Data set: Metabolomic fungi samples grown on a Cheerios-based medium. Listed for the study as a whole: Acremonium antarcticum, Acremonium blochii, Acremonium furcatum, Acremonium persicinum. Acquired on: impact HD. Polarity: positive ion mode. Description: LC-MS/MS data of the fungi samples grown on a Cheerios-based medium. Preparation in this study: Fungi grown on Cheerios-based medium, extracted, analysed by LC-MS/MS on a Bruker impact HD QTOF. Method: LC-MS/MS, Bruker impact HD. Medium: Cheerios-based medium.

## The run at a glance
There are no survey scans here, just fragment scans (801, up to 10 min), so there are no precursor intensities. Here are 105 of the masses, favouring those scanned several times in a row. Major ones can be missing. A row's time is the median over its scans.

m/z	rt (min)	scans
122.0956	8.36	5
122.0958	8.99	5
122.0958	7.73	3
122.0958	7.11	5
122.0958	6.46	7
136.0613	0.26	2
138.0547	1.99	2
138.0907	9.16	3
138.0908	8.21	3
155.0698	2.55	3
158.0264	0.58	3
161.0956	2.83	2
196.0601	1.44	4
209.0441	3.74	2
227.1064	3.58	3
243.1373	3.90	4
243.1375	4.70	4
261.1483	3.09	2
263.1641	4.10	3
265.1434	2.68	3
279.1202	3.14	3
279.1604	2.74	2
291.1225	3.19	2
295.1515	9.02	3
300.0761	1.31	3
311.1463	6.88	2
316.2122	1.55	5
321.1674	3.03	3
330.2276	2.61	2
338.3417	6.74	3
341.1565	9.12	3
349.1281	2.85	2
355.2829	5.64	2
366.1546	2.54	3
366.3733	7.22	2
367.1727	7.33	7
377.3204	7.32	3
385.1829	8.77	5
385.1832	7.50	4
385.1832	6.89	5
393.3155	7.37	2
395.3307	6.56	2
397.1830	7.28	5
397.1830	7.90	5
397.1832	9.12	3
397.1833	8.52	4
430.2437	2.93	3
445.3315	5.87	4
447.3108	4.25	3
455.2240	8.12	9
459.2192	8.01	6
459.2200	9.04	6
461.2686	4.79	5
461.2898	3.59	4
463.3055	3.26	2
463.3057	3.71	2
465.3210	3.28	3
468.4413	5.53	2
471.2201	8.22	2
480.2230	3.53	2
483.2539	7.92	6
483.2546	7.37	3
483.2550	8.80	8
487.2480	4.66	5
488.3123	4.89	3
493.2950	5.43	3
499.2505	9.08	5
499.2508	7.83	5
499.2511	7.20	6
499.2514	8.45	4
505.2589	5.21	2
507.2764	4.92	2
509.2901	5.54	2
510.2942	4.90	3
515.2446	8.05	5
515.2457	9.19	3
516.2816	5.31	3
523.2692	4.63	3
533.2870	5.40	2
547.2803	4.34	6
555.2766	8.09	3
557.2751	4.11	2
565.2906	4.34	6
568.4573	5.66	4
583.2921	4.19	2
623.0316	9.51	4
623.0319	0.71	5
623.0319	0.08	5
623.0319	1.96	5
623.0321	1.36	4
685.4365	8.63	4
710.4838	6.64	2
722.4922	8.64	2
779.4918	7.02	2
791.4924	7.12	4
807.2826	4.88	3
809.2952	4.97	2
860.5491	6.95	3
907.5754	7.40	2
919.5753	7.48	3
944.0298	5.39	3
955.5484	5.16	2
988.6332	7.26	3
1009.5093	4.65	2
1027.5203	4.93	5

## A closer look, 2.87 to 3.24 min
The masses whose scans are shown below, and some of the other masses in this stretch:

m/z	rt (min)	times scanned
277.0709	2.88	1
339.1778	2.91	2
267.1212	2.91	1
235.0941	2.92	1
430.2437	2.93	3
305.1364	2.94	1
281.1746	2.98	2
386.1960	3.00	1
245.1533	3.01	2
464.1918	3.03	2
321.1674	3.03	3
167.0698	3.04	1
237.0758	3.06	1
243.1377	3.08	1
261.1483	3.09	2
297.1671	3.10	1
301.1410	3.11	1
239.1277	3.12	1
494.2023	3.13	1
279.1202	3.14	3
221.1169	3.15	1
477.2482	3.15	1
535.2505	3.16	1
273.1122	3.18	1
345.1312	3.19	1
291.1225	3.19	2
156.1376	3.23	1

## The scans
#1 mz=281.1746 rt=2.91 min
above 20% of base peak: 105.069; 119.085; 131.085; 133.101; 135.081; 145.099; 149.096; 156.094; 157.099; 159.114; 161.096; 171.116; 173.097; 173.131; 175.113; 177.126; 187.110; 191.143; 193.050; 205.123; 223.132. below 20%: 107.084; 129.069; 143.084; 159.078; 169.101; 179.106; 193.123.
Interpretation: The ion is C16H25O4+. Estimated probability 0.99.
Ranked candidates for C16H24O4 [M+H]+: C=C1OC2OC3(C)CCC4C(C)CCC(C1C)C24OO3 (7%); Pestalotheol C, CC(C)=CC=C1CC2OC(C(C)(C)O)CC23OC3C1O (4%); not listed (89%)
Annotated peaks: 105.069: C8H9+; 107.084: C8H11+; 119.085: C9H11+; 129.069: C10H9+; 131.085: C10H11+; 133.101: C10H13+; 135.081: C9H11O+; 143.084: C11H11+; 149.096: C10H13O+; 161.096: C11H13O+; 169.101: C13H13+; 171.116: C13H15+; 175.113: C12H15O+; 177.126: C12H17O+; 179.106: C11H15O2+; 187.110: C13H15O+; 191.143: C13H19O+ (C3H6O3 lost); 193.123: C12H17O2+ (C4H8O2 lost); 205.123: C13H17O2+ (C3H8O2 lost); 223.132: C13H19O3+ (C3H6O lost)

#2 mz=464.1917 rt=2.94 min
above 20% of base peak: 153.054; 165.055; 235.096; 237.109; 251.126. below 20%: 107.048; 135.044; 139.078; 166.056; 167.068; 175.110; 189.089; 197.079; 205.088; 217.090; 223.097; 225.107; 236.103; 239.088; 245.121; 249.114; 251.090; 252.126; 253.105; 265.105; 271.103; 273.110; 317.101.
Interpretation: Ion formula probably C23H30NO9+. Estimated probability 0.57.
Annotated peaks: 107.048: C7H7O+; 135.044: C8H7O2+; 153.054: C8H9O3+; 165.055: C9H9O3+; 223.097: C12H15O4+; 235.096: C13H15O4+; 251.090: C13H15O5+; 251.126: C14H19O4+; 253.105: C13H17O5+; 265.105: C14H17O5+; 271.103: C9H19O9+; 273.110: C16H17O4+; 317.101: C17H17O6+

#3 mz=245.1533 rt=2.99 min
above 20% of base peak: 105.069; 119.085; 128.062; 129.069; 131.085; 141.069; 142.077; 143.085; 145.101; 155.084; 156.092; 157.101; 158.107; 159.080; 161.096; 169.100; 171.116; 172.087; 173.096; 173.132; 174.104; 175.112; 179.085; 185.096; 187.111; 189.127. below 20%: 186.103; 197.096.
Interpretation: The ion is C16H21O2+. Estimated probability 1.00.
Annotated peaks: 105.069: C8H9+; 119.085: C9H11+; 129.069: C10H9+; 131.085: C10H11+; 141.069: C11H9+; 143.085: C11H11+; 145.101: C11H13+; 155.084: C12H11+ (C4H10O2 lost); 157.101: C12H13+ (C4H8O2 lost); 159.080: C11H11O+ (C5H10O lost); 161.096: C11H13O+ (C5H8O lost); 169.100: C13H13+ (C3H8O2 lost); 171.116: C13H15+ (C3H6O2 lost); 173.096: C12H13O+ (C4H8O lost); 175.112: C12H15O+ (C4H6O lost); 179.085: C14H11+; 185.096: C13H13O+ (C3H8O lost); 187.111: C13H15O+ (C3H6O lost); 189.127: C13H17O+ (C3H4O lost); 197.096: C14H13O+

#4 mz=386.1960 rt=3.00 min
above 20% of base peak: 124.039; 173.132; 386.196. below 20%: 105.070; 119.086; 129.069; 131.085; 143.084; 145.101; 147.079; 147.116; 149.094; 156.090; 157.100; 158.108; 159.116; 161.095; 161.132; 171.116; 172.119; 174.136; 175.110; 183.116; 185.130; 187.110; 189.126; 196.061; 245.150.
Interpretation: Ion formula probably C22H28NO5+. Estimated probability 0.58.
Annotated peaks: 105.070: C8H9+; 119.086: C9H11+; 124.039: C6H6NO2+; 129.069: C10H9+; 131.085: C10H11+; 143.084: C11H11+; 145.101: C11H13+; 147.079: C10H11O+; 147.116: C11H15+; 149.094: C10H13O+; 157.100: C12H13+; 159.116: C12H15+; 161.095: C11H13O+; 161.132: C12H17+; 171.116: C13H15+; 183.116: C14H15+; 187.110: C13H15O+; 189.126: C13H17O+; 196.061: C9H10NO4+; 386.196: precursor

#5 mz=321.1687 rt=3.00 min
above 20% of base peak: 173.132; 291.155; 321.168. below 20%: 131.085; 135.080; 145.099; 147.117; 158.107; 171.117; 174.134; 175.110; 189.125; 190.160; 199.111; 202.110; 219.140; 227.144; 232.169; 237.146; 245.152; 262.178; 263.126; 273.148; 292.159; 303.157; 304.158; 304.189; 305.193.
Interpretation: C16H26NaO5+; most likely C16H26O5 as [M+Na]+. No structure assigned. Estimated probability 0.81.
Annotated peaks: 131.085: C10H11+; 135.080: C9H11O+; 147.117: C11H15+; 171.117: C13H15+; 175.110: C10H16NaO+; 189.125: C11H18NaO+; 199.111: C14H15O+; 227.144: C16H19O+; 291.155: C15H24NaO4+ (CH2O lost); 303.157: C16H24NaO4+ (H2O lost); 321.168: precursor

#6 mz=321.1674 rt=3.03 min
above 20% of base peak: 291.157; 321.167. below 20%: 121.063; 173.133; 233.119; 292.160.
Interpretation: Ion formula probably C16H26NaO5+. Estimated probability 0.68.
Annotated peaks: 121.063: C6H10NaO+; 291.157: C15H24NaO4+ (CH2O lost); 321.167: precursor

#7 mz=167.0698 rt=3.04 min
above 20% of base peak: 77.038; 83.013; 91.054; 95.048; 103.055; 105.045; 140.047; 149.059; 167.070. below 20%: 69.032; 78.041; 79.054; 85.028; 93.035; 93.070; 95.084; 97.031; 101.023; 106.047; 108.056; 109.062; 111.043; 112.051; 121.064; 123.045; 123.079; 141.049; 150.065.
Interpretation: C9H11O3+; most likely C9H10O3 as [M+H]+. No structure assigned. Estimated probability 0.84.
Ranked candidates for C9H10O3 [M+H]+: CC=Cc1cc(O)c(C)c(=O)o1 (in silico) (19%); 2-(hydroxymethyl)-6-prop-2-enylpyran-4-one, C=CCc1cc(=O)cc(CO)o1 (5%); not listed (76%)
Annotated peaks: 77.038: C6H5+ (C3H6O3 lost); 79.054: C6H7+ (C3H4O3 lost); 83.013: C4H3O2+ (C5H8O lost); 85.028: C4H5O2+ (C5H6O lost); 91.054: C7H7+ (C2H4O3 lost); 93.070: C7H9+ (C2H2O3 lost); 95.048: C6H7O+ (C3H4O2 lost); 101.023: C4H5O3+ (C5H6 lost); 103.055: C8H7+ (CH2O2 + H2O lost); 111.043: C6H7O2+ (C3H4O lost); 121.064: C8H9O+ (CH2O2 lost); 149.059: C9H9O2+ (H2O lost); 167.070: precursor

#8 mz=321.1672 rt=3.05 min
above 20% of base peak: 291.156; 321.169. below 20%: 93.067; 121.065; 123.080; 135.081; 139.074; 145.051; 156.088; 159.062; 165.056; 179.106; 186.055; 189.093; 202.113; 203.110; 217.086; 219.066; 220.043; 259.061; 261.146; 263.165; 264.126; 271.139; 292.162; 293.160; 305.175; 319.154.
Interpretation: Ion formula probably C16H26NaO5+. Estimated probability 0.61.
Annotated peaks: 121.065: C8H9O+; 135.081: C9H11O+; 139.074: C8H11O2+; 159.062: C5H12NaO4+; 179.106: C11H15O2+; 261.146: C14H22NaO3+ (C2H4O2 lost); 263.165: C16H23O3+; 291.156: C15H24NaO4+ (CH2O lost); 321.169: precursor

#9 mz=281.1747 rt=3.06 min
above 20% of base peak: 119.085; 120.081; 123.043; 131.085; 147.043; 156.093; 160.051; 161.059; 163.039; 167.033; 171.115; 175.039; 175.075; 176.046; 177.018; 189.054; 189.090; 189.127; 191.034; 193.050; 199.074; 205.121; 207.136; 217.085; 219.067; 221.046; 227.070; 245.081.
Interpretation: Fragments with one fitting formula: 120.081 C8H10N+.

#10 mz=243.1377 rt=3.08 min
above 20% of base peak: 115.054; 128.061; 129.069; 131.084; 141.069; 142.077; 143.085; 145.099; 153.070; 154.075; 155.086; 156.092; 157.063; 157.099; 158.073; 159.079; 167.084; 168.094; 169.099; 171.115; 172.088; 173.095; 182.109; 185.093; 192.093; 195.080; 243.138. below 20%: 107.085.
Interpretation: Ion formula probably C16H19O2+. Estimated probability 0.78.
Annotated peaks: 107.085: C8H11+; 115.054: C9H7+; 129.069: C10H9+; 131.084: C10H11+; 141.069: C11H9+; 143.085: C11H11+; 153.070: C12H9+ (C4H10O2 lost); 155.086: C12H11+ (C4H8O2 lost); 157.063: C11H9O+ (C5H10O lost); 159.079: C11H11O+ (C5H8O lost); 167.084: C13H11+ (C3H8O2 lost); 171.115: C13H15+ (C3H4O2 lost); 173.095: C12H13O+ (C4H6O lost); 195.080: C14H11O+; 243.138: precursor

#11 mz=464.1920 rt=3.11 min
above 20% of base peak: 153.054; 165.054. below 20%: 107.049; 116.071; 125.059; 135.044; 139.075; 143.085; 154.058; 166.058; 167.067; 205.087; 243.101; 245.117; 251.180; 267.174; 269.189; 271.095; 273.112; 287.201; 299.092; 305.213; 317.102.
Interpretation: Tentative formulas, best first: C23H30NO9+ 0.48. Fragments with one fitting formula: 116.071 C5H10NO2+.

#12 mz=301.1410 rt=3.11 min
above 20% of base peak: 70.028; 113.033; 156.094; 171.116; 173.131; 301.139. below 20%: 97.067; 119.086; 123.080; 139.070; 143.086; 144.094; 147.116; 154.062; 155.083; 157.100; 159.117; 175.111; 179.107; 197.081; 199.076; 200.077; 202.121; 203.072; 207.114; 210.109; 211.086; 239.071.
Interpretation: Ion formula probably C16H22NaO4+. This ion alone may not settle the call. Estimated probability 0.88.
Annotated peaks: 119.086: C9H11+; 143.086: C11H11+; 147.116: C11H15+; 159.117: C12H15+; 171.116: C13H15+; 175.111: C12H15O+; 179.107: C11H15O2+; 197.081: C10H13O4+; 199.076: C13H11O2+; 301.139: precursor

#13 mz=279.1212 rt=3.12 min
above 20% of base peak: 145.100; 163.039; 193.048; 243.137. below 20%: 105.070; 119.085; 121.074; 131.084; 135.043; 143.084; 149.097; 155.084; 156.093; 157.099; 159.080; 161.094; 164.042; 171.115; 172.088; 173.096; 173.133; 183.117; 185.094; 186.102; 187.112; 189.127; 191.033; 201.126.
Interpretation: Ion formula probably C15H19O5+. A better scan would help confirm this. Estimated probability 0.79.
Annotated peaks: 105.070: C8H9+; 119.085: C9H11+; 131.084: C10H11+; 135.043: C8H7O2+; 143.084: C11H11+; 145.100: C11H13+; 149.097: C10H13O+; 155.084: C12H11+; 159.080: C11H11O+; 163.039: C9H7O3+; 171.115: C13H15+; 173.096: C12H13O+; 183.117: C14H15+ (CH4O5 lost); 185.094: C13H13O+ (C2H6O4 lost); 187.112: C13H15O+ (C2H4O4 lost); 189.127: C13H17O+ (C2H2O4 lost); 191.033: C10H7O4+ (C5H12O lost); 193.048: C10H9O4+ (C5H10O lost); 201.126: C14H17O+ (CH2O4 lost)

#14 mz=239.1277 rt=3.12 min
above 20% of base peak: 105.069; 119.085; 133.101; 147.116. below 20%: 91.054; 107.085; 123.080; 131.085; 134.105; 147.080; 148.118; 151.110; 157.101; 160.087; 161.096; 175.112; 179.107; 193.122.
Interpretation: C13H19O4+; most likely C13H18O4 as [M+H]+. No structure assigned. Estimated probability 0.95.
Annotated peaks: 91.054: C7H7+; 105.069: C8H9+; 107.085: C8H11+; 119.085: C9H11+; 131.085: C10H11+; 133.101: C10H13+; 147.080: C10H11O+ (C3H8O3 lost); 147.116: C11H15+ (C2H4O4 lost); 157.101: C12H13+; 161.096: C11H13O+ (C2H6O3 lost); 175.112: C12H15O+ (CH2O2 + H2O lost); 179.107: C11H15O2+ (C2H4O2 lost); 193.122: C12H17O2+ (CH2O2 lost)

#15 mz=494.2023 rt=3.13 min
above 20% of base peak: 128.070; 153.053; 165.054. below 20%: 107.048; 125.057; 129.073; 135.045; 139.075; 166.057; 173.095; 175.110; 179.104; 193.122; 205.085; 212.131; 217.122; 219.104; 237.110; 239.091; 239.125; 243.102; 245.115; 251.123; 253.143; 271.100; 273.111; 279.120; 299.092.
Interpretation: Ion formula probably C24H32NO10+. Estimated probability 0.58.
Annotated peaks: 107.048: C7H7O+; 128.070: C6H10NO2+; 135.045: C8H7O2+; 139.075: C8H11O2+; 153.053: C8H9O3+; 165.054: C9H9O3+; 173.095: C12H13O+; 175.110: C12H15O+; 193.122: C12H17O2+; 205.085: C12H13O3+; 217.122: C14H17O2+; 237.110: C13H17O4+; 239.091: C12H15O5+; 239.125: C13H19O4+; 243.102: C15H15O3+; 245.115: C15H17O3+; 253.143: C14H21O4+; 271.100: C9H19O9+; 273.111: C16H17O4+; 279.120: C15H19O5+; 299.092: C17H15O5+

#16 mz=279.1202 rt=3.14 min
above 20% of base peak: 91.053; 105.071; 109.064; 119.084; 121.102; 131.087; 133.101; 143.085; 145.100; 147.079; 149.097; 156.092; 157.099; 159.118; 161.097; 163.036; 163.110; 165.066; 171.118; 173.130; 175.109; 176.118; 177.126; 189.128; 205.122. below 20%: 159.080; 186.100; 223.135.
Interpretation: Ion formula probably C13H20NaO5+. Estimated probability 0.53.
Annotated peaks: 91.053: C7H7+; 105.071: C8H9+; 109.064: C7H9O+; 119.084: C9H11+; 121.102: C9H13+; 133.101: C10H13+; 143.085: C11H11+; 145.100: C11H13+; 147.079: C10H11O+; 149.097: C10H13O+; 159.080: C11H11O+; 159.118: C12H15+; 161.097: C11H13O+; 163.036: C7H8NaO3+; 163.110: C11H15O+; 175.109: C10H16NaO+; 177.126: C12H17O+; 205.122: C13H17O2+

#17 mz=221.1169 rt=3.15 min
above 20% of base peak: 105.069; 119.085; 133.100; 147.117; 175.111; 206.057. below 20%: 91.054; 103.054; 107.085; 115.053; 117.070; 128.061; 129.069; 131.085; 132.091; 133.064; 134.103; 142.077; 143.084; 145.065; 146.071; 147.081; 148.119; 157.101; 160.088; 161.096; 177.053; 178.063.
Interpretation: Elutes with scan 14, and together they fit one molecule, C13H18O4, as [M+H]+ there and [M+H-H2O]+ here. So this ion is probably C13H17O3+.
Annotated peaks: 91.054: C7H7+; 103.054: C8H7+; 105.069: C8H9+; 107.085: C8H11+; 115.053: C9H7+; 117.070: C9H9+; 119.085: C9H11+; 129.069: C10H9+ (C3H8O3 lost); 131.085: C10H11+ (C3H6O3 lost); 133.064: C9H9O+ (C4H8O2 lost); 133.100: C10H13+ (C3H4O3 lost); 145.065: C10H9O+ (C3H8O2 lost); 147.081: C10H11O+ (C3H6O2 lost); 147.117: C11H15+ (C2H2O3 lost); 157.101: C12H13+ (CH2O2 + H2O lost); 161.096: C11H13O+ (C2H4O2 lost); 175.111: C12H15O+ (CH2O2 lost); 177.053: C10H9O3+ (C3H8 lost)

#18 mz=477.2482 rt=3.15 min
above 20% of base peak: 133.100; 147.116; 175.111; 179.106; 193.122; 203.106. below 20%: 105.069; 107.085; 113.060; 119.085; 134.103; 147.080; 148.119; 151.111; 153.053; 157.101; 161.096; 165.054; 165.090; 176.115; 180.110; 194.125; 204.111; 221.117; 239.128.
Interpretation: Comes out with scan 14, and the two masses fit one molecule, C13H18O4, as [M+H]+ there and [2M+H]+ here. That would make the ion C26H37O8+.
Annotated peaks: 105.069: C8H9+; 113.060: C6H9O2+; 119.085: C9H11+; 133.100: C10H13+; 147.080: C10H11O+; 147.116: C11H15+; 157.101: C12H13+; 161.096: C11H13O+; 165.054: C9H9O3+; 165.090: C10H13O2+; 175.111: C12H15O+; 179.106: C11H15O2+; 193.122: C12H17O2+; 203.106: C13H15O2+; 221.117: C13H17O3+; 239.128: C13H19O4+

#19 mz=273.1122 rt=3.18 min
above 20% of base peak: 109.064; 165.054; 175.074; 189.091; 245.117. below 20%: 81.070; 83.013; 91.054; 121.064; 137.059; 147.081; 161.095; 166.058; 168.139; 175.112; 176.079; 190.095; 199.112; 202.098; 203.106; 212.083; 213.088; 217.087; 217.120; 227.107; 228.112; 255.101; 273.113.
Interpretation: The ion is C16H17O4+. Estimated probability 1.00.
Annotated peaks: 81.070: C6H9+; 83.013: C4H3O2+; 109.064: C7H9O+; 121.064: C8H9O+; 137.059: C8H9O2+; 147.081: C10H11O+; 161.095: C11H13O+; 165.054: C9H9O3+; 175.074: C11H11O2+ (C5H6O2 lost); 175.112: C12H15O+ (C4H2O3 lost); 189.091: C12H13O2+ (C4H4O2 lost); 199.112: C14H15O+ (C2H2O3 lost); 203.106: C13H15O2+ (C3H2O2 lost); 217.120: C14H17O2+ (C2O2 lost); 227.107: C15H15O2+ (CH2O2 lost); 245.117: C15H17O3+ (CO lost); 255.101: C16H15O3+ (H2O lost); 273.113: precursor

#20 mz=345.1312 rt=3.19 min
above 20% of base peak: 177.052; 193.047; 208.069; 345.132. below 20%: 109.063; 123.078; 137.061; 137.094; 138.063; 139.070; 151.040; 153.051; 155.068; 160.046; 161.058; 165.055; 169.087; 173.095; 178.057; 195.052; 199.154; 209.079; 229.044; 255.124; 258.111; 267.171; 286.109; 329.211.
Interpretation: Likely COC1(C)C(O)C(=O)C(C)=C(Oc2cc(C)cc(O)c2C)C1O (C17H22O6, [M+Na]+). Estimated probability 0.83.
Ranked candidates for C17H22O6 [M+Na]+: COC1(C)C(O)C(=O)C(C)=C(Oc2cc(C)cc(O)c2C)C1O (83%); not listed (17%)
Annotated peaks: 109.063: C5H10NaO+; 137.094: C7H14NaO+; 151.040: C8H7O3+; 153.051: C6H10NaO3+; 155.068: C6H12NaO3+; 161.058: C8H10NaO2+; 165.055: C9H9O3+; 169.087: C9H13O3+; 177.052: C8H10NaO3+; 193.047: C8H10NaO4+; 255.124: C13H19O5+ (C4H3NaO lost); 345.132: precursor

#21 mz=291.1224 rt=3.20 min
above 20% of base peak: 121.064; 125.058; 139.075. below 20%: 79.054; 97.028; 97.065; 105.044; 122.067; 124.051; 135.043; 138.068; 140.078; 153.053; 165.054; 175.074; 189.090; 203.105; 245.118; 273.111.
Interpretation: C16H19O5+; most likely C16H18O5 as [M+H]+. No structure assigned. Estimated probability 0.94.
Annotated peaks: 79.054: C6H7+; 97.065: C6H9O+; 121.064: C8H9O+; 125.058: C7H9O2+; 135.043: C8H7O2+; 139.075: C8H11O2+; 165.054: C9H9O3+; 175.074: C11H11O2+; 189.090: C12H13O2+; 245.118: C15H17O3+ (CH2O2 lost); 273.111: C16H17O4+ (H2O lost)

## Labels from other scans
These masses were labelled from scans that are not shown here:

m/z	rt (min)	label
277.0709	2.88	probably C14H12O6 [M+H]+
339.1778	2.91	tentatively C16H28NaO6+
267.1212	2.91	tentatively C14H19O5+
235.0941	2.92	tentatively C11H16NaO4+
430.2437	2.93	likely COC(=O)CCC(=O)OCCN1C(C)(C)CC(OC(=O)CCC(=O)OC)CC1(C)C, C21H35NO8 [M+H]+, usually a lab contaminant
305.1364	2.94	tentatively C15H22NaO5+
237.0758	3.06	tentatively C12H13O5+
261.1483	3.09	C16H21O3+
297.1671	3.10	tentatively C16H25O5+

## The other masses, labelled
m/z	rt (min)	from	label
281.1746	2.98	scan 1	C16H25O4+
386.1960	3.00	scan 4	tentatively C22H28NO5+
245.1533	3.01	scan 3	C16H21O2+
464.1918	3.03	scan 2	tentatively C23H30NO9+
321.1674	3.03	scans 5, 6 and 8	probably C16H26O5 [M+Na]+
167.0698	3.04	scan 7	probably C9H10O3 [M+H]+
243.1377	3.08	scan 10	tentatively C16H19O2+
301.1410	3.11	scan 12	tentatively C16H22NaO4+
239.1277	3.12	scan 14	probably C13H18O4 [M+H]+
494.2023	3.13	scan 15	tentatively C24H32NO10+
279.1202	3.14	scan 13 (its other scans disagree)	tentatively C15H19O5+
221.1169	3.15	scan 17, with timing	probably [M+H-H2O]+ of the molecule that gives 239.1277 (C13H18O4)
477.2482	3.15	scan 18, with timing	probably [2M+H]+ of the molecule that gives 239.1277 (C13H18O4)
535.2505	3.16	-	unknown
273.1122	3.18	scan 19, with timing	probably [M+H-H2O]+ of the molecule that gives 291.1225 (C16H18O5)
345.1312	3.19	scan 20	likely COC1(C)C(O)C(=O)C(C)=C(Oc2cc(C)cc(O)c2C)C1O, C17H22O6 [M+Na]+
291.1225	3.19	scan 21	probably C16H18O5 [M+H]+
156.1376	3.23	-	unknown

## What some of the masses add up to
- At 3.12 min, 3 masses probably come from one molecule, C13H18O4: 239.1277 [M+H]+, 221.1169 [M+H-H2O]+ and 477.2482 [2M+H]+.
- At 3.19 min, 2 masses probably come from one molecule, C16H18O5: 291.1225 [M+H]+ and 273.1122 [M+H-H2O]+.